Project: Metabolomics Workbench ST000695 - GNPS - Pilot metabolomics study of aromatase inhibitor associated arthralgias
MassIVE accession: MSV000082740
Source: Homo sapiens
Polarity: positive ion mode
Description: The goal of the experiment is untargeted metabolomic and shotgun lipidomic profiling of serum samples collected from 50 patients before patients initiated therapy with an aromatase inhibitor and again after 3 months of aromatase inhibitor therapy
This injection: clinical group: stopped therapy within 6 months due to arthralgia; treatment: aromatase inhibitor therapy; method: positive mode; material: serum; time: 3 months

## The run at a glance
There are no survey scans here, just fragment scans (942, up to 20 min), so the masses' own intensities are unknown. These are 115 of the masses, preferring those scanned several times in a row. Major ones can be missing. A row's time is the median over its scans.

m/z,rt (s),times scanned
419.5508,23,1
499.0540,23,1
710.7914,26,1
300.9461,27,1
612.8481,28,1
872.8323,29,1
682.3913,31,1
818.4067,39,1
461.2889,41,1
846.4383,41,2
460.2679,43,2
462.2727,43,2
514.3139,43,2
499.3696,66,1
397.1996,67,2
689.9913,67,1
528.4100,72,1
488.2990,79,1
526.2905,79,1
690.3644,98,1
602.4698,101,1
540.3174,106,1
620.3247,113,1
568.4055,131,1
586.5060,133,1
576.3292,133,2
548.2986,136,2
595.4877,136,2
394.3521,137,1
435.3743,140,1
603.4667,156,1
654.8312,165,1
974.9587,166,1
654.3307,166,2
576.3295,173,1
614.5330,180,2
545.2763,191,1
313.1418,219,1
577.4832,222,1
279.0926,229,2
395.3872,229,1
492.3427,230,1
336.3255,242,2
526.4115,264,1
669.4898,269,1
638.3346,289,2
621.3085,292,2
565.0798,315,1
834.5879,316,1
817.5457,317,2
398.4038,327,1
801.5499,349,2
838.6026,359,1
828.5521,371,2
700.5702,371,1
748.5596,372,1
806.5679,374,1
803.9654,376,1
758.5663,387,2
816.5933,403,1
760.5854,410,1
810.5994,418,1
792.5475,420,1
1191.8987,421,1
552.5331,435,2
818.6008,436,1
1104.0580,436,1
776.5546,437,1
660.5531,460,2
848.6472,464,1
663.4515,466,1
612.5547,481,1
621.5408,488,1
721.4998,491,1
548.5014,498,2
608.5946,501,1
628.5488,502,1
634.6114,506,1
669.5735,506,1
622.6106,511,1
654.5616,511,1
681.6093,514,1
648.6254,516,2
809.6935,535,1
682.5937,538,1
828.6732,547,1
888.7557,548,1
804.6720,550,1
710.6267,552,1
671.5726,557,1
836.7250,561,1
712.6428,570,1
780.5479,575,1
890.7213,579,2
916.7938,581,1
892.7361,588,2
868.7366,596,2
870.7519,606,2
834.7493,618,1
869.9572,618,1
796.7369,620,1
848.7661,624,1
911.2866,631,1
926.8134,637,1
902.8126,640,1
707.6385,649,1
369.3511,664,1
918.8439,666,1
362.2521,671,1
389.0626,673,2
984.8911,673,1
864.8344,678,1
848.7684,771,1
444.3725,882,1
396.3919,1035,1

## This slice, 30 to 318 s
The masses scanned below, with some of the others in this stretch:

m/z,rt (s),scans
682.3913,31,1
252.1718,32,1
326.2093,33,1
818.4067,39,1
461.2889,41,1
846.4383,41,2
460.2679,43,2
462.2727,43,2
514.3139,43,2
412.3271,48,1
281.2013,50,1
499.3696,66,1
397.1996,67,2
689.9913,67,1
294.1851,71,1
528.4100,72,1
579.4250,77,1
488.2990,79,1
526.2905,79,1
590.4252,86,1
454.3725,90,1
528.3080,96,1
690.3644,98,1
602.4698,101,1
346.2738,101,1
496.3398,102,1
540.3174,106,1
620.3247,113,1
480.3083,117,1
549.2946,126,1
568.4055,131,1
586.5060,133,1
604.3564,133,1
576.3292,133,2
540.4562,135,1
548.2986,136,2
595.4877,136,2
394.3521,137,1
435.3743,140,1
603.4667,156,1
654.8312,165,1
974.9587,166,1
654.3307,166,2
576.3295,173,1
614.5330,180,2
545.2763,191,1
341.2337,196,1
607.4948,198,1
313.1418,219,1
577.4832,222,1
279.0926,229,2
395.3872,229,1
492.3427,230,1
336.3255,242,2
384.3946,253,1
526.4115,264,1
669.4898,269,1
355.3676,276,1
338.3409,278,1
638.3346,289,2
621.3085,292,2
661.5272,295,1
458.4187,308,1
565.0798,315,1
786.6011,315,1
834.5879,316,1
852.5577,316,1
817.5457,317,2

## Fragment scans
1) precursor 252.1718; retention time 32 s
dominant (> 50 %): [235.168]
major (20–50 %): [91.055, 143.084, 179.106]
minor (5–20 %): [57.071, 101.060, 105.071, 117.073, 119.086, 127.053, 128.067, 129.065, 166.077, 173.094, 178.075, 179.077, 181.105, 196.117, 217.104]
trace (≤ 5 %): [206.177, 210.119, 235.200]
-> Low-mass fragments fit 119.086 C9H11+, 105.071 C8H9+, 101.060 C5H9O2+, 91.055 C7H7+, 57.071 C4H9+. Possible markers: 91.055 (benzyl or tropylium).

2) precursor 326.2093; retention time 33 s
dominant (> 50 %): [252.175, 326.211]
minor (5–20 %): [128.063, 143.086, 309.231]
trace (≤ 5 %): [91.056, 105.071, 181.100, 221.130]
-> [M+H]+ of C21H27NO2, probably Norpropoxyphene, CCC(=O)OC(Cc1ccccc1)(c1ccccc1)C(C)CNC. Confidence 0.79. Class: Stilbenes.
Ranked candidates for C21H27NO2 [M+H]+:
Norpropoxyphene, CCC(=O)OC(Cc1ccccc1)(c1ccccc1)C(C)CNC (0.79)
other (0.21)

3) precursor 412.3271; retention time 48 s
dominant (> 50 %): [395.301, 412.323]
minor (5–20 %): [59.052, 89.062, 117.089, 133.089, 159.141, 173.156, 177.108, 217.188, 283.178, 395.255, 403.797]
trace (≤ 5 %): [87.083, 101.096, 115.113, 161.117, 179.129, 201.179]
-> Mass differences fit NH3 to 395.301.

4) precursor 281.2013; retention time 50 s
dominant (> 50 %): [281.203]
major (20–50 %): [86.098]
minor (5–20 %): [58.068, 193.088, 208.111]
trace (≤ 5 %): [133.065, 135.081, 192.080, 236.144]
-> Mass differences fit C2H7N to 236.144.

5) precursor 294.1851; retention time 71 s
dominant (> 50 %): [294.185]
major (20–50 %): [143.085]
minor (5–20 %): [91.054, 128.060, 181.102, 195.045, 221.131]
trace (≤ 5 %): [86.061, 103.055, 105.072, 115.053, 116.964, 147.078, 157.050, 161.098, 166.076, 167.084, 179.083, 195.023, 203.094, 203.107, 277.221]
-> Ion formula probably C20H24NO+.

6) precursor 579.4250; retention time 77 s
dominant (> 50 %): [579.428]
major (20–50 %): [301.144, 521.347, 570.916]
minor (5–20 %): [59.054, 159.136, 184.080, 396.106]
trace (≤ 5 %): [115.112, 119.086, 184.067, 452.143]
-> Low-mass fragments fit 119.086 C9H11+, 115.112 C7H15O+.

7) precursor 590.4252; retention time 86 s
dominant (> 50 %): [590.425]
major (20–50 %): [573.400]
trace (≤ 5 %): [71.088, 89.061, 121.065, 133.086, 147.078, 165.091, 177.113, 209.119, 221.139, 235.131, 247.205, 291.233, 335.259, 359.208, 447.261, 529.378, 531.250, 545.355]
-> C31H60NO9+; most likely C31H56O9 as [M+NH4]+. No structure assigned. Confidence 0.95.
Ranked candidates for C31H56O9 [M+NH4]+:
CCCCCCCCCc1ccc(OCCOCCOCCOCCOCCOCCOCCOCCO)cc1 (0.43)
CCCCCCC(C)(C)c1ccc(OCCOCCOCCOCCOCCOCCOCCOCCO)cc1 (0.11)
CCCCC(CCCC)c1ccc(OCCOCCOCCOCCOCCOCCOCCOCCO)cc1 (0.04)
CCC(C)CCC(CC)c1ccc(OCCOCCOCCOCCOCCOCCOCCOCCO)cc1 (0.04)
other (0.38)

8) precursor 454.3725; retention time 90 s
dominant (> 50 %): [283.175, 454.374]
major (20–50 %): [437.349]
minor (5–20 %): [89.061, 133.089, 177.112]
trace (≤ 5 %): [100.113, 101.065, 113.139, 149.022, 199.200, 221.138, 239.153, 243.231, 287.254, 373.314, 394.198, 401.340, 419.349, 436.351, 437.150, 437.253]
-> Ion formula C23H52NO7+; adduct and structure open. Confidence 1.00. Class: Organooxygen compounds.

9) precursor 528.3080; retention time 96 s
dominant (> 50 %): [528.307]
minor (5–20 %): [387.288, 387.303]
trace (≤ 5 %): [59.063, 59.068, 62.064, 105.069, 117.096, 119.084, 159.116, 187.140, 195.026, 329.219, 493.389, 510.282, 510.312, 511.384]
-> Lipid: LPE 22:5 (C27H46NO7P, [M+H]+).

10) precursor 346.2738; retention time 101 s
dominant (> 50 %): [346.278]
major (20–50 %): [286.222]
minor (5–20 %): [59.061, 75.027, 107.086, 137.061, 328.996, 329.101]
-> Low-mass fragments fit 107.086 C8H11+, 59.061 C2H7N2+.

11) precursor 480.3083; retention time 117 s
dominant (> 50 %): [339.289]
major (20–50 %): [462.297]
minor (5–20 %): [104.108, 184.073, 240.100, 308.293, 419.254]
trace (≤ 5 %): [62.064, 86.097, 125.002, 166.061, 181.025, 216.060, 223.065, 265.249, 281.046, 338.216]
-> Ion formula C23H47NO7P+; adduct and structure open. Confidence 1.00.

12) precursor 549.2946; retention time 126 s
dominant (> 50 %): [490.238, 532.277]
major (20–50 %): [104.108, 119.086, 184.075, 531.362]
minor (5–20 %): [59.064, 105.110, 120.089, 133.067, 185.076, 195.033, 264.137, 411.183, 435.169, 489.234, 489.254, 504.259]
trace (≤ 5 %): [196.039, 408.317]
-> Low-mass fragments fit 119.086 C9H11+, 104.108 C5H14NO+. Possible markers: 104.108 (choline).

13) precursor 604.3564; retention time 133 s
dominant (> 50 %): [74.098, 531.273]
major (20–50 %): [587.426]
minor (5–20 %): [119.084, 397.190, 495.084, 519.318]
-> Ion formula probably C28H56NNaO9P+. This ion alone may not settle the call. Confidence 0.65.

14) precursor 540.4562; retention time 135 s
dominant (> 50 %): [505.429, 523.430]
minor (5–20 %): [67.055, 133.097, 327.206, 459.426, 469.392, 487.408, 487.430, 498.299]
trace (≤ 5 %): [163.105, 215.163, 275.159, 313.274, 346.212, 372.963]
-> Mass differences fit NH3 to 523.430. Low-mass fragments fit 133.097 C5H13N2O2+, 67.055 C5H7+.

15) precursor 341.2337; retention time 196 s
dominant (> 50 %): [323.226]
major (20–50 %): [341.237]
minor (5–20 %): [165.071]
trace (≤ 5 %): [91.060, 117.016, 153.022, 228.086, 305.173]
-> Mass differences fit H2O to 323.226. Formula candidates: C19H34ClN2O+ 0.16.

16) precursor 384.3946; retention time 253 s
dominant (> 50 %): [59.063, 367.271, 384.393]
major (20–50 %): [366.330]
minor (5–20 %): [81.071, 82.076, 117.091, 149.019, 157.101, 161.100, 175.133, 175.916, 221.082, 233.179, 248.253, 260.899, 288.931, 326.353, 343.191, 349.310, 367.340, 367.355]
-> Low-mass fragments fit 157.101 C12H13+, 81.071 C6H9+.

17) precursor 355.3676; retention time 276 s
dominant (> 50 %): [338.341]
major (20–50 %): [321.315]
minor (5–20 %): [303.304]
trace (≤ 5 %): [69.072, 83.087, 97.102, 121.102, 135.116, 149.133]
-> Ion formula probably C22H47N2O+. Confidence 0.81.

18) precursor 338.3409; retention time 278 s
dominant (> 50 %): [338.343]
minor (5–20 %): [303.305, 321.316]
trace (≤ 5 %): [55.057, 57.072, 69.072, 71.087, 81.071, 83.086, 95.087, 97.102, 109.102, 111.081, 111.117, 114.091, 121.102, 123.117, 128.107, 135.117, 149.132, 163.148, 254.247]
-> Ion formula C22H44NO+; adduct and structure open. Confidence 0.99. Class: Fatty Acyls.

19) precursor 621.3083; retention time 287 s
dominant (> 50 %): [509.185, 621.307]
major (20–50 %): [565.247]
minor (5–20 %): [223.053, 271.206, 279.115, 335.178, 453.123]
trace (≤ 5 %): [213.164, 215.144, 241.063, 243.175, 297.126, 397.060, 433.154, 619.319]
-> C33H51O7P2+; most likely C33H50O7P2 as [M+H]+. No structure assigned. Confidence 0.95.

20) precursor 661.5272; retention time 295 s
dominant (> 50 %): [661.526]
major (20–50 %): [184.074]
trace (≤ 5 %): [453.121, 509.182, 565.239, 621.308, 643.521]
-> Fragments are those of a sphingomyelin. Mass fits SM 31:1;O2, C36H73N2O6P, as [M+H]+. Only the total of carbons and double bonds is known.

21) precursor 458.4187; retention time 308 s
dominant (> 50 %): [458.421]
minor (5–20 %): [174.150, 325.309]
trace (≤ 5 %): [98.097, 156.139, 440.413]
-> C27H56NO4+; most likely C27H55NO4 as [M+H]+. No structure assigned. Confidence 0.94.
Ranked candidates for C27H55NO4 [M+H]+:
CCCCCCCCCCCCCCCCCC(=O)OC(C)CN(CC(C)O)CC(C)O (in silico) (0.10)
other (0.90)

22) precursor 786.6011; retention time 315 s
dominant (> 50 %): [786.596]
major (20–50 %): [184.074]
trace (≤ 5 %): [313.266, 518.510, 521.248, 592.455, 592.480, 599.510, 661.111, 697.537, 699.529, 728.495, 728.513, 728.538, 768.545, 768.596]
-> Fragments are those of a phosphatidylcholine. Mass fits PC 36:2, C44H84NO8P, as [M+H]+.

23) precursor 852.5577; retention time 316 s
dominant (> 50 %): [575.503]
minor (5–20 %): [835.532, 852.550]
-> C43H83NO13P+; most likely C43H79O13P as [M+NH4]+. No structure assigned. Confidence 0.97.

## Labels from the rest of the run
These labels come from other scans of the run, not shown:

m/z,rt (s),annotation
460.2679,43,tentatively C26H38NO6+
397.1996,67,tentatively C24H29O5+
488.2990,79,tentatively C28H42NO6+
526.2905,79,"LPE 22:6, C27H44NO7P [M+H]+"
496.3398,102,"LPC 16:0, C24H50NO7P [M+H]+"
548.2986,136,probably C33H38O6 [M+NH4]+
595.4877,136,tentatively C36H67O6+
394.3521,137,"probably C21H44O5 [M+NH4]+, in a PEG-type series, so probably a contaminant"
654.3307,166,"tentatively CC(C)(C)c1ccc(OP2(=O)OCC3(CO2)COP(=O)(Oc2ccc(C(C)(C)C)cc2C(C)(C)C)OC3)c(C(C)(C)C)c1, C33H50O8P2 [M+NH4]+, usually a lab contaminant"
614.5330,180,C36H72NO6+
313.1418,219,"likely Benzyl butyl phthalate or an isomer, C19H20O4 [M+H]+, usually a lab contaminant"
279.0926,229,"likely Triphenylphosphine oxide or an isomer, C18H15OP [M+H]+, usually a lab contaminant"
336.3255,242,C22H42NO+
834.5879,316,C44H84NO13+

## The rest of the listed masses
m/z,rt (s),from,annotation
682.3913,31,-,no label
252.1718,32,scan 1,no label
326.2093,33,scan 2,"likely Norpropoxyphene, C21H27NO2 [M+H]+"
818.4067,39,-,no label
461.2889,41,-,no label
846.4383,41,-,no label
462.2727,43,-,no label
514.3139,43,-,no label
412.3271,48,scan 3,no label
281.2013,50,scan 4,no label
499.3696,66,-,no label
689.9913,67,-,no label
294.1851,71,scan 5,tentatively C20H24NO+
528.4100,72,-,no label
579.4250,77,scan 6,no label
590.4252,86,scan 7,probably C31H56O9 [M+NH4]+
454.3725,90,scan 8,C23H52NO7+
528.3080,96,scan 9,"LPE 22:5, C27H46NO7P [M+H]+"
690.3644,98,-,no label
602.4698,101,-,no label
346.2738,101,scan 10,no label
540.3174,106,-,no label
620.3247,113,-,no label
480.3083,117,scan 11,C23H47NO7P+
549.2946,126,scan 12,no label
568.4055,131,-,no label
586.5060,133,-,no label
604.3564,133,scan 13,tentatively C28H56NNaO9P+
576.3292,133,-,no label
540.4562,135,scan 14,no label
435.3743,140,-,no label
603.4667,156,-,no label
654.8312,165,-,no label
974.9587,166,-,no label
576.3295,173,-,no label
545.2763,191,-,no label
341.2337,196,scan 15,no label
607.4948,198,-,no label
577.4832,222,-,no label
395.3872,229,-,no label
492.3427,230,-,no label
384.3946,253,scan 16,no label
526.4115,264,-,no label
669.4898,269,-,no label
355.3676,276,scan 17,tentatively C22H47N2O+
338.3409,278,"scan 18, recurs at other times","C22H44NO+ (perhaps background, or a peak's tail)"
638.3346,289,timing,probably [M+NH4]+ of the molecule that gives 621.3085 (C33H50O7P2)
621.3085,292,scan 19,probably C33H50O7P2 [M+H]+
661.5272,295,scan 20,"SM 31:1;O2, C36H73N2O6P [M+H]+"
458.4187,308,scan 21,probably C27H55NO4 [M+H]+
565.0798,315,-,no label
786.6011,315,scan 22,"PC 36:2, C44H84NO8P [M+H]+"
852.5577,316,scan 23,probably C43H79O13P [M+NH4]+
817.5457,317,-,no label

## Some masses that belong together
- At 292 s, 2 masses probably come from one molecule, C33H50O7P2: 621.3085 [M+H]+ and 638.3346 [M+NH4]+.